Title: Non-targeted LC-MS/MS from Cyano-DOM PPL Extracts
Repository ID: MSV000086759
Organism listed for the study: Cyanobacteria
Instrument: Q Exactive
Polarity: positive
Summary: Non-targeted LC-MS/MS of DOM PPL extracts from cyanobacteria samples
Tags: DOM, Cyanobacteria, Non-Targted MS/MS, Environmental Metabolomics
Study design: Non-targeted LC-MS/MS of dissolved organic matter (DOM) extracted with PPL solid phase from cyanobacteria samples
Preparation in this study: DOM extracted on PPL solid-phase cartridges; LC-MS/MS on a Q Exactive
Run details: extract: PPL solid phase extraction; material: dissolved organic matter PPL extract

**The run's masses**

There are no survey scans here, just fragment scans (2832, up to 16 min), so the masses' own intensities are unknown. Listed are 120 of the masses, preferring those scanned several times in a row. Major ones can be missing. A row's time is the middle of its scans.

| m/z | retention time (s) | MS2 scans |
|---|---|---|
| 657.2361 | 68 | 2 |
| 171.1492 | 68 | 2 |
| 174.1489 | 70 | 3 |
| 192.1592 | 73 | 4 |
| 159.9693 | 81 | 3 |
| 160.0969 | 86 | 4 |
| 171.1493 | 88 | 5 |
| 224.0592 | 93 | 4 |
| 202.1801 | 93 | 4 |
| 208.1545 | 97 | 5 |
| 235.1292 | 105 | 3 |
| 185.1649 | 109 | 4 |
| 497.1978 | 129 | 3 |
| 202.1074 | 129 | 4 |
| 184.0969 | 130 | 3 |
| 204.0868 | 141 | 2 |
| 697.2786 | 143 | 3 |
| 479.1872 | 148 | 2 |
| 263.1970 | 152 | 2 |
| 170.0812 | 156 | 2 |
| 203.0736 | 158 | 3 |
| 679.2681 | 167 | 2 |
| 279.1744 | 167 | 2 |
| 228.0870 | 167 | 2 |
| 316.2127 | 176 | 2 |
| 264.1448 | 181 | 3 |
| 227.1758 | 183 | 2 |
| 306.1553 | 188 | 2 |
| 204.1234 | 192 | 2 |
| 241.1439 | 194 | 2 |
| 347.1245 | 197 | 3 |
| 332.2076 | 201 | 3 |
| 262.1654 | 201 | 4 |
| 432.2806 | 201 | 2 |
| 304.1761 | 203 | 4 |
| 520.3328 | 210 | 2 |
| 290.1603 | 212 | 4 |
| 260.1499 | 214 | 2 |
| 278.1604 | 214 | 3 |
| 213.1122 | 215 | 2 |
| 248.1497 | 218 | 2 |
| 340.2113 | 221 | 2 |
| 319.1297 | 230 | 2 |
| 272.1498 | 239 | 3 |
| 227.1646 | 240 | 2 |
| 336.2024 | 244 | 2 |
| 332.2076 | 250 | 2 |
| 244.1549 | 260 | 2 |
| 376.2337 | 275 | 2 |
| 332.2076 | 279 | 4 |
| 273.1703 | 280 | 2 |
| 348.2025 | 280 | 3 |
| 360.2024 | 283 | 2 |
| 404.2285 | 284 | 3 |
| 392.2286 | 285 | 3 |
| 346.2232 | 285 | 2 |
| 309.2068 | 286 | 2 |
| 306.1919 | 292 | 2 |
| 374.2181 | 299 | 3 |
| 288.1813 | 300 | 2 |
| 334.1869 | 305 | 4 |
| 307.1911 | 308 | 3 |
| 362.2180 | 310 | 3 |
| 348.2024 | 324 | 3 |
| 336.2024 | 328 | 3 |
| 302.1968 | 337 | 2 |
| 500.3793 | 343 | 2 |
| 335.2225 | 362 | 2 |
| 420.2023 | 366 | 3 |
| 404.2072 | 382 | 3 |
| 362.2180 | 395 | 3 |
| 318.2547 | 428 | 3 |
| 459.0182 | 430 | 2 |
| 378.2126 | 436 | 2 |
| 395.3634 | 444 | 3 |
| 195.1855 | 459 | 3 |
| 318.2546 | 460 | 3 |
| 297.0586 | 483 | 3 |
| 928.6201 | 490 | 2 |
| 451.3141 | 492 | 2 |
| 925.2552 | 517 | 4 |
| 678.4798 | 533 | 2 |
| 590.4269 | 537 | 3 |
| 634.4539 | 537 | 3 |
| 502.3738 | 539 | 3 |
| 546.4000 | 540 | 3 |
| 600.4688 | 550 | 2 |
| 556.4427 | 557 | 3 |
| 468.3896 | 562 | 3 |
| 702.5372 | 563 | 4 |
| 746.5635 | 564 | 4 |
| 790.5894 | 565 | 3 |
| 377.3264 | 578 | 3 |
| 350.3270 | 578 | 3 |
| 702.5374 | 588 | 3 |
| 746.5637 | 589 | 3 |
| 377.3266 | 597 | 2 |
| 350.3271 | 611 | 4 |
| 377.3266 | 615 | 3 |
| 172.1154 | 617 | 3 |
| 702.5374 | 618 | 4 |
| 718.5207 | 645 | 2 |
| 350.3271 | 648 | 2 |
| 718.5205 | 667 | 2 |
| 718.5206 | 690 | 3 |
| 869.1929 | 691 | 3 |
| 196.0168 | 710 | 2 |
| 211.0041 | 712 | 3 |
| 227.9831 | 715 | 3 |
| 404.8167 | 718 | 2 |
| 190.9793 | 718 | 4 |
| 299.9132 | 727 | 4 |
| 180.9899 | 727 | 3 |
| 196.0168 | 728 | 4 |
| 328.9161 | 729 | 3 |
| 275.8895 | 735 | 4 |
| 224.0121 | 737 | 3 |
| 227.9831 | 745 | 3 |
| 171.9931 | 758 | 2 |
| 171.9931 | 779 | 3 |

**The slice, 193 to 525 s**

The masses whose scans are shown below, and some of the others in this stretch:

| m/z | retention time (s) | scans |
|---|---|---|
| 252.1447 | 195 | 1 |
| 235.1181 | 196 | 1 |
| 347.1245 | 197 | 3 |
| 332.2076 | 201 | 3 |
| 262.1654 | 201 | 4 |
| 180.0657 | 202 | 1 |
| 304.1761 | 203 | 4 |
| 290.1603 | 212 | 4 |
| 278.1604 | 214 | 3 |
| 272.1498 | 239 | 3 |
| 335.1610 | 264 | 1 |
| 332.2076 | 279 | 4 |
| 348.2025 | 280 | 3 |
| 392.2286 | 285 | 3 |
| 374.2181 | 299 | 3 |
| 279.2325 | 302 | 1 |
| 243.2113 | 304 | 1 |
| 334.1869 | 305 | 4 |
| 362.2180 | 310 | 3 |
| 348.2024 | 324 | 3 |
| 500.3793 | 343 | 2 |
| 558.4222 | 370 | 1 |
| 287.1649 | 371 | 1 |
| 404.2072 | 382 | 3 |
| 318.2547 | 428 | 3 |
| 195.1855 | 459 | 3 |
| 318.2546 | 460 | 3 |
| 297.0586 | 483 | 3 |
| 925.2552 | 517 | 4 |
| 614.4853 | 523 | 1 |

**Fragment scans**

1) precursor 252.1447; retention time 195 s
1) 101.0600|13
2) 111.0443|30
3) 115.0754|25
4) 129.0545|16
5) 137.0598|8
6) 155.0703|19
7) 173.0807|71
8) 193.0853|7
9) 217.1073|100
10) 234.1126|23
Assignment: [M+NH4]+ of C10H18O6; best candidate, uncertain: 6-[2-(2-hydroxyethoxy)ethoxy]-6-oxohexanoic acid, O=C(O)CCCCC(=O)OCCOCCO. (p = 0.61).
Peaks: m/z 217.1073 C10H17O5+ (loss of H2O + NH3); m/z 173.0807 C8H13O4+; m/z 155.0703 C8H11O3+; m/z 137.0598 C8H9O2+; m/z 129.0545 C6H9O3+; m/z 115.0754 C6H11O2+; m/z 111.0443 C6H7O2+; m/z 101.0600 C5H9O2+
Chance of each structure for C10H18O6 [M+NH4]+: 6-[2-(2-hydroxyethoxy)ethoxy]-6-oxohexanoic acid, O=C(O)CCCCC(=O)OCCOCCO: 61%; bis(2-hydroxyethyl) hexanedioate, O=C(CCCCC(=O)OCCO)OCCO: 15%; not listed: 24%

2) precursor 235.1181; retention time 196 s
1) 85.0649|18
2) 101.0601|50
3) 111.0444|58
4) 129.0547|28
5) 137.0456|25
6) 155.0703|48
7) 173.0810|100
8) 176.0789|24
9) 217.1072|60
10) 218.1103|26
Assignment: Appears at about the same time as scan 1, and the two masses fit one molecule, C10H18O6, as [M+NH4]+ there and [M+H]+ here. So this ion is probably C10H19O6+.
Peaks: m/z 217.1072 C10H17O5+ (loss of H2O); m/z 173.0810 C8H13O4+ (loss of C2H6O2); m/z 155.0703 C8H11O3+; m/z 137.0456 C4H9O5+ (loss of C6H10O); m/z 129.0547 C6H9O3+; m/z 111.0444 C6H7O2+; m/z 101.0601 C5H9O2+; m/z 85.0649 C5H9O+
Chance of each structure for C10H18O6 [M+H]+: 6-[2-(2-hydroxyethoxy)ethoxy]-6-oxohexanoic acid, O=C(O)CCCCC(=O)OCCOCCO: 10%; bis(2-hydroxyethyl) hexanedioate, O=C(CCCCC(=O)OCCO)OCCO: 7%; not listed: 83%

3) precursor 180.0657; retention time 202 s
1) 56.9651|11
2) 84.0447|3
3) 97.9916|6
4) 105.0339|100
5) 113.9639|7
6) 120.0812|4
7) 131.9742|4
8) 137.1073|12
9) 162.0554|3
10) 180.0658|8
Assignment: The ion is C9H10NO3+. (p = 1.00).
Peaks: m/z 180.0658 C9H10NO3+ (precursor); m/z 105.0339 C7H5O+ (loss of C2H5NO2)

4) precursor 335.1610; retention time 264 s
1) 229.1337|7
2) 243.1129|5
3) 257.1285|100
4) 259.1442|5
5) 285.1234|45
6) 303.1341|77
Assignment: Likely formula C17H22N2O5 ([M+H]+, ion C17H23N2O5+). (p = 0.97).
Peaks: m/z 303.1341 C16H19N2O4+ (loss of CH4O); m/z 285.1234 C16H17N2O3+; m/z 259.1442 C15H19N2O2+ (loss of C2H4O3); m/z 257.1285 C15H17N2O2+ (loss of C2H6O3); m/z 243.1129 C14H15N2O2+ (loss of C3H8O3); m/z 229.1337 C14H17N2O+

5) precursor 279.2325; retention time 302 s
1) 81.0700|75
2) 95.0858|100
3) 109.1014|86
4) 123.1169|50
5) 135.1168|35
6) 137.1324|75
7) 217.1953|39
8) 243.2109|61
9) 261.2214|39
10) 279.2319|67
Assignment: Level 3: C18H30O2 | [M+H]+ | FA 18:3 or isomer.
Peaks: m/z 279.2319 C18H31O2+ (precursor); m/z 261.2214 C18H29O+ (loss of H2O); m/z 243.2109 C18H27+ (loss of 2 H2O); m/z 137.1324 C10H17+; m/z 135.1168 C10H15+; m/z 123.1169 C9H15+; m/z 109.1014 C8H13+; m/z 95.0858 C7H11+; m/z 81.0700 C6H9+

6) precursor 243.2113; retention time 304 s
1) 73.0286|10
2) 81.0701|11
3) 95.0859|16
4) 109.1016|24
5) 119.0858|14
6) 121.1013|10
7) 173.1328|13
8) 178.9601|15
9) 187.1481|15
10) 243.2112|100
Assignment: Elutes with scan 5, and the two masses fit one molecule, C18H30O2, as [M+H]+ there and [M+H-2H2O]+ here. The ion is then C18H27+.
Peaks: m/z 243.2112 C18H27+ (precursor); m/z 187.1481 C14H19+ (loss of C4H8); m/z 173.1328 C13H17+ (loss of C5H10); m/z 121.1013 C9H13+; m/z 119.0858 C9H11+; m/z 109.1016 C8H13+; m/z 95.0859 C7H11+; m/z 81.0701 C6H9+

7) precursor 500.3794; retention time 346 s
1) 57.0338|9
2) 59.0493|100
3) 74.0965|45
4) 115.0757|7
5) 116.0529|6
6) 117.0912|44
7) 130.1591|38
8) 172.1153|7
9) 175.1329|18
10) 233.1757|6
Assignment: The ion is C24H54NO9+. (p = 0.99). Class: Organooxygen compounds.
Peaks: m/z 233.1757 C12H25O4+; m/z 175.1329 C9H19O3+; m/z 117.0912 C6H13O2+; m/z 115.0757 C6H11O2+; m/z 59.0493 C3H7O+; m/z 57.0338 C3H5O+

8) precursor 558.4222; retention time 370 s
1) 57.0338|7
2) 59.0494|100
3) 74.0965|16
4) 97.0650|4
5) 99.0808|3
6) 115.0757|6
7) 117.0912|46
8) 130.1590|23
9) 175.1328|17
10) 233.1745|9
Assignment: The ion is C27H60NO10+. (p = 0.96). Class: Organooxygen compounds.
Peaks: m/z 233.1745 C12H25O4+; m/z 175.1328 C9H19O3+; m/z 117.0912 C6H13O2+; m/z 115.0757 C6H11O2+; m/z 97.0650 C6H9O+; m/z 59.0494 C3H7O+; m/z 57.0338 C3H5O+

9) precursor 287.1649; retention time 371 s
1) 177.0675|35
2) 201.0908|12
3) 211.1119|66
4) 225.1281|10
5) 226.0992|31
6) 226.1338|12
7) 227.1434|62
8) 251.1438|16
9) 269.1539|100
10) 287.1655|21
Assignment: The ion is C18H23O3+. (p = 1.00).
Peaks: m/z 287.1655 C18H23O3+ (precursor); m/z 269.1539 C18H21O2+ (loss of H2O); m/z 251.1438 C18H19O+ (loss of 2 H2O); m/z 227.1434 C16H19O+ (loss of C2H4O2); m/z 226.0992 C15H14O2+•; m/z 225.1281 C16H17O+ (loss of C2H6O2); m/z 211.1119 C15H15O+ (loss of C3H8O2); m/z 201.0908 C13H13O2+ (loss of C5H10O)

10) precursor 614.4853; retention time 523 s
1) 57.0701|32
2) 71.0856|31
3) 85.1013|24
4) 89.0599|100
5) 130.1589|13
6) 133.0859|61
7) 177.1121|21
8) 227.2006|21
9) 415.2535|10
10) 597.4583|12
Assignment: The ion is C31H68NO10+. (p = 0.99).
Peaks: m/z 597.4583 C31H65O10+ (loss of NH3); m/z 415.2535 C18H39O10+; m/z 227.2006 C14H27O2+; m/z 177.1121 C8H17O4+; m/z 133.0859 C6H13O3+; m/z 89.0599 C4H9O2+; m/z 85.1013 C6H13+; m/z 71.0856 C5H11+; m/z 57.0701 C4H9+

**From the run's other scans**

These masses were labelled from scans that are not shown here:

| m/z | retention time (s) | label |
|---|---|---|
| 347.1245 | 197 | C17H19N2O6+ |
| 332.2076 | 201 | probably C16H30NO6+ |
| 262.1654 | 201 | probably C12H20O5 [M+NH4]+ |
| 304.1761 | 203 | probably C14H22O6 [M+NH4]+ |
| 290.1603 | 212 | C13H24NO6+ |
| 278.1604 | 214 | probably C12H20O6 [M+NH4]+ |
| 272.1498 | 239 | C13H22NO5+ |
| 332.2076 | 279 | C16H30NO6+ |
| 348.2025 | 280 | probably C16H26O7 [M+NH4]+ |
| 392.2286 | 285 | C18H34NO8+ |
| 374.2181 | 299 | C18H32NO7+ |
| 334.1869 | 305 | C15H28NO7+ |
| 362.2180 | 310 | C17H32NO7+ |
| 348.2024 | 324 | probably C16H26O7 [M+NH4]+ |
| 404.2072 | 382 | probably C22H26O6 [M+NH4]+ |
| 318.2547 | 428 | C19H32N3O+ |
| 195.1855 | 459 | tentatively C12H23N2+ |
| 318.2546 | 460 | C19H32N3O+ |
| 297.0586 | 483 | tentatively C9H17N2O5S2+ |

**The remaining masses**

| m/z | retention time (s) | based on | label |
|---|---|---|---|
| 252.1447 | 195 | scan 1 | tentatively 6-[2-(2-hydroxyethoxy)ethoxy]-6-oxohexanoic acid, C10H18O6 [M+NH4]+, usually a lab contaminant |
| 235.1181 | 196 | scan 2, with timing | probably [M+H]+ of the molecule that gives 252.1447 (C10H18O6), usually a lab contaminant |
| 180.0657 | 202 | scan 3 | C9H10NO3+ |
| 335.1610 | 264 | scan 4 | probably C17H22N2O5 [M+H]+ |
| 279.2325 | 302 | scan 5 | tentatively FA 18:3 or an isomer, C18H30O2 [M+H]+ |
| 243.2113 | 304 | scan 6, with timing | probably [M+H-2H2O]+ of the molecule that gives 279.2325 (tentatively FA 18:3 or an isomer) |
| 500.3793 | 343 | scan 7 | C24H54NO9+ |
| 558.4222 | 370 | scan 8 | C27H60NO10+ |
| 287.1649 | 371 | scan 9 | C18H23O3+ |
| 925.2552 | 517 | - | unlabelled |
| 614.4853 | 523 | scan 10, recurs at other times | C31H68NO10+ (perhaps background, or a peak's tail) |

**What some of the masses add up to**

- At 195 s, 2 masses probably come from one molecule, tentatively 6-[2-(2-hydroxyethoxy)ethoxy]-6-oxohexanoic acid (C10H18O6), usually a lab contaminant: 252.1447 [M+NH4]+ and 235.1181 [M+H]+.
- At 302 s, 2 masses probably come from one molecule, tentatively FA 18:3 or an isomer (C18H30O2): 279.2325 [M+H]+ and 243.2113 [M+H-2H2O]+.